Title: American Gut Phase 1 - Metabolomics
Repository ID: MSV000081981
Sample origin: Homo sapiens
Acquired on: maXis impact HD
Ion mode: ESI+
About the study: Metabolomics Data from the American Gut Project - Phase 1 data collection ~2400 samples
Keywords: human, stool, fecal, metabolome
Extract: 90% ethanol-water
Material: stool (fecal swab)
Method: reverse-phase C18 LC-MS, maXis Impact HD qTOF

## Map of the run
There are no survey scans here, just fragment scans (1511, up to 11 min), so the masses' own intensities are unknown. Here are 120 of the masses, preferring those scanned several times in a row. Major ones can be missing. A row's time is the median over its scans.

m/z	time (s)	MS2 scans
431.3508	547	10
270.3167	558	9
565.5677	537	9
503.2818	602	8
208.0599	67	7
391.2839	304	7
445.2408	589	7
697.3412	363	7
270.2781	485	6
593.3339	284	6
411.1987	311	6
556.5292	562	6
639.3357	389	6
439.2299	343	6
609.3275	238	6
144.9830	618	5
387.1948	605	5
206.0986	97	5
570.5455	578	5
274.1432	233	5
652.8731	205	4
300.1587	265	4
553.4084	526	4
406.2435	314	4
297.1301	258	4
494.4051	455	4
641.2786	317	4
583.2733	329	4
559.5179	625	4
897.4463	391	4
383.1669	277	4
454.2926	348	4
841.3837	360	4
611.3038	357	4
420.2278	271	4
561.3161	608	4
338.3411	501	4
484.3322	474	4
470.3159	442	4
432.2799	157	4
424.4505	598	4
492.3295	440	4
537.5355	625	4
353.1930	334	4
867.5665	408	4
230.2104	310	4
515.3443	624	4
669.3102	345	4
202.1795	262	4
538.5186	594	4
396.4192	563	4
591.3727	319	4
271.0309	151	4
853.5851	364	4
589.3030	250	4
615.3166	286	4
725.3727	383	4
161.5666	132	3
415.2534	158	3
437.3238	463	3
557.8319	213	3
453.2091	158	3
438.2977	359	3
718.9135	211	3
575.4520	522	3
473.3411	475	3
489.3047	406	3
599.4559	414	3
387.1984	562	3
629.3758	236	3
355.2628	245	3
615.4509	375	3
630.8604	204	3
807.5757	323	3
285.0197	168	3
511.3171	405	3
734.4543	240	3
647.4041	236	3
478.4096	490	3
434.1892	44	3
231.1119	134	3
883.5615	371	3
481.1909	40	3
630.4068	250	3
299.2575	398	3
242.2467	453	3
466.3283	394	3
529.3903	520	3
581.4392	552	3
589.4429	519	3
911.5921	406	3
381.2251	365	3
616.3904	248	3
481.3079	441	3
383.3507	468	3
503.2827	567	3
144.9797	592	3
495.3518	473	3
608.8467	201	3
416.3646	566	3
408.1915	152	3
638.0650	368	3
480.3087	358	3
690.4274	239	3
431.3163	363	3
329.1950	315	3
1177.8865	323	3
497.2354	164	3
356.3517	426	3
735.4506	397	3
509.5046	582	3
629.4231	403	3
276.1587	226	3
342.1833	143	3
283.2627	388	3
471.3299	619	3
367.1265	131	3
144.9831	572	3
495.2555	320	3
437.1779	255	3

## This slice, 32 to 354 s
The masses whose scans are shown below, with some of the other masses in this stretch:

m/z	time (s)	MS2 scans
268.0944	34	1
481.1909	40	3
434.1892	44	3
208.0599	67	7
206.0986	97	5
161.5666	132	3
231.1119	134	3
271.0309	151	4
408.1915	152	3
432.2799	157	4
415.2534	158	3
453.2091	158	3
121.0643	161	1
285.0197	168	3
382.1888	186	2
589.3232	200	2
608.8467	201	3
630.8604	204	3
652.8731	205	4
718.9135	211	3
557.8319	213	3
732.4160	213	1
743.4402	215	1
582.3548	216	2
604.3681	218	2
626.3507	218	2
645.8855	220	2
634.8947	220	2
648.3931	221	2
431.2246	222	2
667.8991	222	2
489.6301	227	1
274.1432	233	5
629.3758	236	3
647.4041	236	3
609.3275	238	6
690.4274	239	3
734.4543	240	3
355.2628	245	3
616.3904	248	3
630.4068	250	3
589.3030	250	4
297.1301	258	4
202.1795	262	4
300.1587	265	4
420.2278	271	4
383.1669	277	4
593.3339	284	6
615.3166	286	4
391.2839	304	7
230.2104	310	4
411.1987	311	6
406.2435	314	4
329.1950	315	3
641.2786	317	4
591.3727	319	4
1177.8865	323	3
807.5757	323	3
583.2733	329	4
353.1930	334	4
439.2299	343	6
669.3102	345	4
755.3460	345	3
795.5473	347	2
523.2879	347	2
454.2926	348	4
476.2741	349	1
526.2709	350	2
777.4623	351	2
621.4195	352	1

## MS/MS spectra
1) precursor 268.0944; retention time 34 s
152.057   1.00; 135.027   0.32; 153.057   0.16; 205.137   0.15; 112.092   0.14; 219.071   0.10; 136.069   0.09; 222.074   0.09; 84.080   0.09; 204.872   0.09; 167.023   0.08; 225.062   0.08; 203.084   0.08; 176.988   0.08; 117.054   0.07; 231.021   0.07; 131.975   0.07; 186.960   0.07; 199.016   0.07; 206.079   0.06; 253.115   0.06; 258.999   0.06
Fragments with one fitting formula: 117.054 C5H9O3+, 84.080 C5H10N+.

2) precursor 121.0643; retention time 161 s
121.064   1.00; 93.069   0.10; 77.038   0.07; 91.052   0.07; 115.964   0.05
Ion formula C8H9O+; adduct and structure open.
Peak assignments:
  m/z 121.064 precursor
  m/z 93.069 C7H9+ (CO lost)
  m/z 77.038 C6H5+ (C2H4O lost)

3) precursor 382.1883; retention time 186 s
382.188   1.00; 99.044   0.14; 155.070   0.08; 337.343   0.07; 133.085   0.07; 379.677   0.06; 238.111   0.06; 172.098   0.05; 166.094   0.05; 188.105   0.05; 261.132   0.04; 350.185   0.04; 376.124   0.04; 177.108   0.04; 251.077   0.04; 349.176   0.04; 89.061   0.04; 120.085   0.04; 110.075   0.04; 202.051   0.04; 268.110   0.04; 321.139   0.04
Fragments with one fitting formula: 99.044 C5H7O2+, 89.061 C4H9O2+. Often a marker: 89.061 (polyethylene glycol unit); isomers are possible.

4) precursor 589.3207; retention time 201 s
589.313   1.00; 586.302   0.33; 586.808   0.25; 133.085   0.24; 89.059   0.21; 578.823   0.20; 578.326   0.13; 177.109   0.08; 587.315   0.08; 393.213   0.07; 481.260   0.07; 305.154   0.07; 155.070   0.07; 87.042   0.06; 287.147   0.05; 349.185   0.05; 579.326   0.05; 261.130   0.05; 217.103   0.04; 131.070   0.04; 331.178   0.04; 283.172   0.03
Fragments with one fitting formula: 131.070 C6H11O3+, 89.059 C4H9O2+. Often a marker: 89.059 (polyethylene glycol unit); isomers are possible.

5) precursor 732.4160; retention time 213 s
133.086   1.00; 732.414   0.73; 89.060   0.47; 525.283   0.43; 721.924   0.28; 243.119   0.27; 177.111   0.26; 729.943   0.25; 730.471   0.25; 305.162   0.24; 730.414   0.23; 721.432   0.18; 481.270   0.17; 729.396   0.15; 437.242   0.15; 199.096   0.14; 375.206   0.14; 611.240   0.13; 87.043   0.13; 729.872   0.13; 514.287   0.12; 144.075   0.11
Fragments with one fitting formula: 144.075 C5H10N3O2+, 89.060 C4H9O2+, 87.043 C4H7O2+. Often a marker: 89.060 (polyethylene glycol unit); isomers are possible.

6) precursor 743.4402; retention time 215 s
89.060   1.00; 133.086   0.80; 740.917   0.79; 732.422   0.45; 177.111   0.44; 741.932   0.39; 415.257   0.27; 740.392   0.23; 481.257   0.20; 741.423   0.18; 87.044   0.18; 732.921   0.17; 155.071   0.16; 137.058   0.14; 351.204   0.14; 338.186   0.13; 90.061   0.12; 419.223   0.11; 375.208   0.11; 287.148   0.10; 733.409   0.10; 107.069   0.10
Fragments with one fitting formula: 107.069 C4H11O3+, 89.060 C4H9O2+, 87.044 C4H7O2+. Often a marker: 89.060 (polyethylene glycol unit); isomers are possible.

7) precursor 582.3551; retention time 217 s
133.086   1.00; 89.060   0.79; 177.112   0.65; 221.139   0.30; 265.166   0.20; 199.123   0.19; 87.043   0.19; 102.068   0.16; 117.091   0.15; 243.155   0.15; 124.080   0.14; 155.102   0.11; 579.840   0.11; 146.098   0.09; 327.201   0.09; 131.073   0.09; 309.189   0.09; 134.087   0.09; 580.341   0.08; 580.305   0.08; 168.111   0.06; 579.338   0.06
Fragments with one fitting formula: 117.091 C6H13O2+, 89.060 C4H9O2+, 87.043 C4H7O2+. Often a marker: 89.060 (polyethylene glycol unit); isomers are possible.

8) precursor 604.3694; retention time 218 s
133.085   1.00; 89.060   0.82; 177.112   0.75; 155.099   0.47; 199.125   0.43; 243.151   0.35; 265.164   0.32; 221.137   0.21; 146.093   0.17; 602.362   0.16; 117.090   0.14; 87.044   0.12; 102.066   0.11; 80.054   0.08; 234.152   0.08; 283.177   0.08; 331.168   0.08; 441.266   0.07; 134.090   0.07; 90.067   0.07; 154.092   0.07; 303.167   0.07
Tentative composition C30H54NO11+. A better scan would help confirm this.
Peak assignments:
  m/z 441.266 C20H41O10+
  m/z 331.168 C23H23O2+
  m/z 265.164 C12H25O6+
  m/z 221.137 C10H21O5+
  m/z 177.112 C8H17O4+
  m/z 133.085 C6H13O3+
  m/z 117.090 C6H13O2+
  m/z 89.060 C4H9O2+
  m/z 87.044 C4H7O2+

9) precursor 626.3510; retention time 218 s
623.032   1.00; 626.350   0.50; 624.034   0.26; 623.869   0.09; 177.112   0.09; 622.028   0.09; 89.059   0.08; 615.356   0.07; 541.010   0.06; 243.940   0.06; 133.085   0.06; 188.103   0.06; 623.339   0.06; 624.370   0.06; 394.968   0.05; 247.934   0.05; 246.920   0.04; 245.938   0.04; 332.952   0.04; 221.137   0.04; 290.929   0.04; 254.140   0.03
Ion formula C30H53NNaO11+; adduct and structure open. Another ion of the same compound would help confirm this. Some main peaks are unassigned, so the spectrum may be mixed.

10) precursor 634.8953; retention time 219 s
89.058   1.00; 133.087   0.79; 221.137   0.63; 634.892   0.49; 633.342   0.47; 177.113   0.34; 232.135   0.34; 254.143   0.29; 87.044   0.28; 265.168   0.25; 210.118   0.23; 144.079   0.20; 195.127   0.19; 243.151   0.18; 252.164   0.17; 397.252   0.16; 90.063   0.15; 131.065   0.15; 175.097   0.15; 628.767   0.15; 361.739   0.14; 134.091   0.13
Fragments with one fitting formula: 89.058 C4H9O2+, 87.044 C4H7O2+. Often a marker: 89.058 (polyethylene glycol unit); isomers are possible.

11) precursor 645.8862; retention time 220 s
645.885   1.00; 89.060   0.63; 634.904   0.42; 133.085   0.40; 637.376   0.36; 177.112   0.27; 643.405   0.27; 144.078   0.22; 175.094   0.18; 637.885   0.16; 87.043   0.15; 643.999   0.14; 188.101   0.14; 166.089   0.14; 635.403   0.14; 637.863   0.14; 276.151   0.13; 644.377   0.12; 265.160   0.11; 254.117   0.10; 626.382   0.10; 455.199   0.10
Fragments with one fitting formula: 89.060 C4H9O2+, 87.043 C4H7O2+. Often a marker: 89.060 (polyethylene glycol unit); isomers are possible.

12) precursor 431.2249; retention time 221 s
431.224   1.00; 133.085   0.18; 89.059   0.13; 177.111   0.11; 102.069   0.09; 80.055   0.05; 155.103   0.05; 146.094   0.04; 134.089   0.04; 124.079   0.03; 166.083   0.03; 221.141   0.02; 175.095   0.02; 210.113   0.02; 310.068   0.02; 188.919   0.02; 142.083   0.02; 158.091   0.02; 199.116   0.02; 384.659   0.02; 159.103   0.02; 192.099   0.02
Likely formula C19H36O9 ([M+Na]+, ion C19H36NaO9+). Another ion of the same compound would help confirm this.
Peak assignments:
  m/z 431.224 precursor
  m/z 177.111 C8H17O4+
  m/z 175.095 C8H15O4+
  m/z 155.103 C7H16NaO2+
  m/z 133.085 C6H13O3+
  m/z 89.059 C4H9O2+

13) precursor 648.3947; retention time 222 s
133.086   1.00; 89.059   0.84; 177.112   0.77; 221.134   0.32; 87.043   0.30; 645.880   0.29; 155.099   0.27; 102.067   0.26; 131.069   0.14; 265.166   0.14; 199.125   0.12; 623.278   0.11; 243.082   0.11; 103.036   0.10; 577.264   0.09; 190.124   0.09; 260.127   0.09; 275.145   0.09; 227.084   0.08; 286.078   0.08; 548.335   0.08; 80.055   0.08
Tentative composition C32H58NO12+.
Peak assignments:
  m/z 286.078 C8H16NO10+
  m/z 260.127 C15H18NO3+
  m/z 227.084 C18H11+
  m/z 177.112 C8H17O4+
  m/z 133.086 C6H13O3+
  m/z 131.069 C6H11O3+
  m/z 89.059 C4H9O2+
  m/z 87.043 C4H7O2+

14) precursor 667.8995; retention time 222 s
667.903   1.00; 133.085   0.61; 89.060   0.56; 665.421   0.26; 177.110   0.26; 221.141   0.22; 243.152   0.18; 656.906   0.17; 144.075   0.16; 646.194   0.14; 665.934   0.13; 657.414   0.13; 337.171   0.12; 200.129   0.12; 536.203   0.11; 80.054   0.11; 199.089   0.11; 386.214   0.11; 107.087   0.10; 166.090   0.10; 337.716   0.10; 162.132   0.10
Fragments with one fitting formula: 144.075 C5H10N3O2+, 89.060 C4H9O2+. Often a marker: 89.060 (polyethylene glycol unit); isomers are possible.

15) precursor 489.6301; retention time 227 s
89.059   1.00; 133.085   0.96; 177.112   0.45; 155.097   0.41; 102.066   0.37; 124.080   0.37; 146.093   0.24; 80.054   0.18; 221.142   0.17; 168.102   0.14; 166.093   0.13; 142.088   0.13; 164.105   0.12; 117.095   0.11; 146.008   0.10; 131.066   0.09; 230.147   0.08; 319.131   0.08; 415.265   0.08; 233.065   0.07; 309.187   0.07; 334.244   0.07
Fragments with one fitting formula: 89.059 C4H9O2+. Often a marker: 89.059 (polyethylene glycol unit); isomers are possible.

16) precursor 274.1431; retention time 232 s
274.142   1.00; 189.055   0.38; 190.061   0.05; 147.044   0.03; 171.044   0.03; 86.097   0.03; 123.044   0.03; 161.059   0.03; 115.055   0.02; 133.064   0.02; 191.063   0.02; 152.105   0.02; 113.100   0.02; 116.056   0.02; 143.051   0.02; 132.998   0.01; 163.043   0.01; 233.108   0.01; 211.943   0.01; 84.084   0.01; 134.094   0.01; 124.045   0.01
Ion formula C16H20NO3+; adduct and structure open.
Peak assignments:
  m/z 274.142 precursor
  m/z 189.055 C11H9O3+ (C5H11N lost)
  m/z 171.044 C11H7O2+
  m/z 161.059 C10H9O2+
  m/z 152.105 C9H14NO+
  m/z 147.044 C9H7O2+
  m/z 133.064 C9H9O+
  m/z 123.044 C7H7O2+
  m/z 115.055 C9H7+

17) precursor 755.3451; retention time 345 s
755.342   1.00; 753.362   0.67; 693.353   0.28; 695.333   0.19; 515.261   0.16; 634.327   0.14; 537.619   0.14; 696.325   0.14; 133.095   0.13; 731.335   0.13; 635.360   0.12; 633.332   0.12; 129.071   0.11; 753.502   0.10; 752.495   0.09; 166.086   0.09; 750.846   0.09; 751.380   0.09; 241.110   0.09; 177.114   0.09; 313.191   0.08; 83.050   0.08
Fragments with one fitting formula: 129.071 C10H9+, 83.050 C5H7O+.

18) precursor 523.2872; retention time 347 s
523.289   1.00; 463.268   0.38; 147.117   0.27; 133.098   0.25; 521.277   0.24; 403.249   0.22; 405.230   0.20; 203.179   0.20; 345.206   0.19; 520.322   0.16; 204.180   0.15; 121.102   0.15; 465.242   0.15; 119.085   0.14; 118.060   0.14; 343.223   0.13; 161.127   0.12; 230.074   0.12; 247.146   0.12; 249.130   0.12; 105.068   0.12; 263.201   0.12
Tentative composition C26H44NaO9+. A better scan would help confirm this.

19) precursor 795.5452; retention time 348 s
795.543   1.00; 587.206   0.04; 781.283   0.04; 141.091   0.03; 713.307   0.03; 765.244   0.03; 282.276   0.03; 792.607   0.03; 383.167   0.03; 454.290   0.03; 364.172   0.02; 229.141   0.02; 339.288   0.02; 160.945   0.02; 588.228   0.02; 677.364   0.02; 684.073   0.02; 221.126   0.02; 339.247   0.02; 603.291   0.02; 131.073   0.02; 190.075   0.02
Tentative composition C39H80NaO14+. Another ion of the same compound would help confirm this.

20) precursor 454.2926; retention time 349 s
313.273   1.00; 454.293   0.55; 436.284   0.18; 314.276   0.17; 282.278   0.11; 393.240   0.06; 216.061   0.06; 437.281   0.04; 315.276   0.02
LPE 16:0, C21H44NO7P, [M+H]+; lysophosphatidylethanolamine by its class-specific fragments. The spectrum gives chain length, not branching or attachment site.
Peak assignments:
  m/z 454.293 precursor
  m/z 436.284 C21H43NO6P+ (H2O lost)
  m/z 393.240 C19H38O6P+ (C2H7NO lost)
  m/z 313.273 C19H37O3+
  m/z 282.278 C18H36NO+
  m/z 216.061 C5H15NO6P+

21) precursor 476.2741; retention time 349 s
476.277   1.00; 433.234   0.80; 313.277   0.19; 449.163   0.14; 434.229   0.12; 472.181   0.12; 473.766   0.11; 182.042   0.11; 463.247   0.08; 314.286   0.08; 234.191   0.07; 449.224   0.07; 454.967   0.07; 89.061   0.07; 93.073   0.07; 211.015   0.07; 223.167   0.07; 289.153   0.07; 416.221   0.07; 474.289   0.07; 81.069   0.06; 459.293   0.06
Elutes with scan 20, and the two masses fit one molecule, C21H44NO7P, as [M+H]+ there and [M+Na]+ here. A weak lead: LPE 16:0, C21H44NO7P, [M+Na]+.
Peak assignments:
  m/z 476.277 precursor
  m/z 434.229 C18H38NNaO7P+ (C3H6 lost)
  m/z 433.234 C19H39NaO7P+ (C2H5N lost)
  m/z 289.153 C12H27NaO4P+
  m/z 81.069 C6H9+

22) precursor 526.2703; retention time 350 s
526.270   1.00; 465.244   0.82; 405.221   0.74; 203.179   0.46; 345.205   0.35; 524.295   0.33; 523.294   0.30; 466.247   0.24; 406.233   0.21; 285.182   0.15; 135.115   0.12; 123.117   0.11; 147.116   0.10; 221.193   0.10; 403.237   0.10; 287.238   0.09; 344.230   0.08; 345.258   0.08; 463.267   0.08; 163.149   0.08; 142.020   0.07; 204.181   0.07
Fragments with one fitting formula: 147.116 C11H15+, 123.117 C9H15+.

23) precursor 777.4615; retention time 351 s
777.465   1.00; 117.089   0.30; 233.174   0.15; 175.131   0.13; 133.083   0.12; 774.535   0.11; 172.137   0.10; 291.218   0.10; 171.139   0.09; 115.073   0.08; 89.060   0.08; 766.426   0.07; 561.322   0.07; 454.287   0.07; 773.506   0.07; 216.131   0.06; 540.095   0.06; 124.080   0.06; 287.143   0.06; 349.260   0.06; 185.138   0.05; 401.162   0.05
Tentative composition C37H70NaO15+. Another ion of the same compound would help confirm this.

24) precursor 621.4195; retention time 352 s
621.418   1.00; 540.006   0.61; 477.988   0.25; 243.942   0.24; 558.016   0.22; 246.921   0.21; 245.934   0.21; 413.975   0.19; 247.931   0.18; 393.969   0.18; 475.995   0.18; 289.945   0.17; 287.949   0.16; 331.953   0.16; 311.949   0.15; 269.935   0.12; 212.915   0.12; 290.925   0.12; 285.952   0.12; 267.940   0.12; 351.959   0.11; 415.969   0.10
Tentative composition C30H62NaO11+. Another ion of the same compound would help confirm this. Some main peaks are unassigned, so the spectrum may be mixed.

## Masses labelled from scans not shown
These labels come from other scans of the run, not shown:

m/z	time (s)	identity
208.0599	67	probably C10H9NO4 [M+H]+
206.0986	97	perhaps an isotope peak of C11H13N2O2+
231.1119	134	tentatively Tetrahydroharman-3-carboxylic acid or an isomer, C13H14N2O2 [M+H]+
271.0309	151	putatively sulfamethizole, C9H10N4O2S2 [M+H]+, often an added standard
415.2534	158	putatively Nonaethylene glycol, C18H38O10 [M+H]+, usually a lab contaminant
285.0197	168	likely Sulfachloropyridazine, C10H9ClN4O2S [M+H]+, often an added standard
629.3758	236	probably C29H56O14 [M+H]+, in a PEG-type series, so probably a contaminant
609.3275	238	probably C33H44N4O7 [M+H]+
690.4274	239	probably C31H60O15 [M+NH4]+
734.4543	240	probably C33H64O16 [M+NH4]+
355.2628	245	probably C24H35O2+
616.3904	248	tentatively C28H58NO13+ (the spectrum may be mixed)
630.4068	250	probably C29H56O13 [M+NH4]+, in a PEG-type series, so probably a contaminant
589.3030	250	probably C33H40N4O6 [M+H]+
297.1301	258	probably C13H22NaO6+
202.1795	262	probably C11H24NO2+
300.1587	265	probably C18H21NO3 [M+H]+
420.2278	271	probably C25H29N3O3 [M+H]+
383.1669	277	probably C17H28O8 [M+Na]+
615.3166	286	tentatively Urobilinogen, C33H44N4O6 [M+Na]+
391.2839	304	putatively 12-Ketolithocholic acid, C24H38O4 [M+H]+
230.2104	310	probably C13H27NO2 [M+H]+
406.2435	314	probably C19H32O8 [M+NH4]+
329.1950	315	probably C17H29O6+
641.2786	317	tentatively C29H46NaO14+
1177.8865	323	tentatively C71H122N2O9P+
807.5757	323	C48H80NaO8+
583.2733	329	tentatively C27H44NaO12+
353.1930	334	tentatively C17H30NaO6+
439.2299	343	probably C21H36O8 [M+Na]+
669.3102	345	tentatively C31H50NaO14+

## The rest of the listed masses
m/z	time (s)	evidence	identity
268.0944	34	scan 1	unknown
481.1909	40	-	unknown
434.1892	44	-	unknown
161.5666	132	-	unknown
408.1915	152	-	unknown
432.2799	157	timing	probably [M+NH4]+ of the molecule that gives 415.2534 (putatively Nonaethylene glycol), usually a lab contaminant
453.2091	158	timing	probably [M+K]+ of the molecule that gives 415.2534 (putatively Nonaethylene glycol), usually a lab contaminant
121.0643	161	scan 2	C8H9O+
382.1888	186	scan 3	unknown
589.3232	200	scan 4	unknown
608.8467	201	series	probably an ethoxylated polymer, in a series with steps of C2H4O
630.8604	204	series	probably an ethoxylated polymer, in a series with steps of C2H4O
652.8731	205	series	probably an ethoxylated polymer, in a series with steps of C2H4O
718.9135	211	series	probably an ethoxylated polymer, in a series with steps of C2H4O
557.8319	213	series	probably an ethoxylated polymer, in a series with steps of C2H4O
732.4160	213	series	probably an ethoxylated polymer, in a series with steps of C2H4O
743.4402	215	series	probably an ethoxylated polymer, in a series with steps of C2H4O
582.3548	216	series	probably an ethoxylated polymer, in a series with steps of C2H4O
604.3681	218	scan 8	tentatively C30H54NO11+, in a PEG-type series, so probably a contaminant
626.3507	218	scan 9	probably C30H53NNaO11+ (the spectrum may be mixed)
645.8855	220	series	probably an ethoxylated polymer, in a series with steps of C2H4O
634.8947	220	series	probably an ethoxylated polymer, in a series with steps of C2H4O
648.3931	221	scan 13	tentatively C32H58NO12+, in a PEG-type series, so probably a contaminant
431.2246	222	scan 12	probably C19H36O9 [M+Na]+
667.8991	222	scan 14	unknown
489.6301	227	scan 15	unknown
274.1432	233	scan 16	C16H20NO3+
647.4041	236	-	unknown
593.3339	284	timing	probably [M+H]+ of the molecule that gives 615.3166 (tentatively Urobilinogen)
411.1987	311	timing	probably [M+Na]+ of the molecule that gives 406.2435 (C19H32O8)
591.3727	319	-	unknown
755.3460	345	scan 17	unknown
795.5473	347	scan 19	tentatively C39H80NaO14+
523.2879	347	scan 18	tentatively C26H44NaO9+
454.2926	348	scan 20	LPE 16:0, C21H44NO7P [M+H]+
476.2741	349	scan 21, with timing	probably [M+Na]+ of the molecule that gives 454.2926 (LPE 16:0)
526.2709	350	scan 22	unknown
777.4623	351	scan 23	tentatively C37H70NaO15+
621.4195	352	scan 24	tentatively C30H62NaO11+ (the spectrum may be mixed)

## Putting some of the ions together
- At 158 s, 3 masses probably come from one molecule, putatively Nonaethylene glycol (C18H38O10), usually a lab contaminant: 415.2534 [M+H]+, 432.2799 [M+NH4]+ and 453.2091 [M+K]+.
- At 286 s, 2 masses probably come from one molecule, tentatively Urobilinogen (C33H44N4O6): 615.3166 [M+Na]+ and 593.3339 [M+H]+.
- At 314 s, 2 masses probably come from one molecule, C19H32O8: 406.2435 [M+NH4]+ and 411.1987 [M+Na]+.
- At 348 s, 2 masses probably come from one molecule, LPE 16:0 (C21H44NO7P): 454.2926 [M+H]+ and 476.2741 [M+Na]+.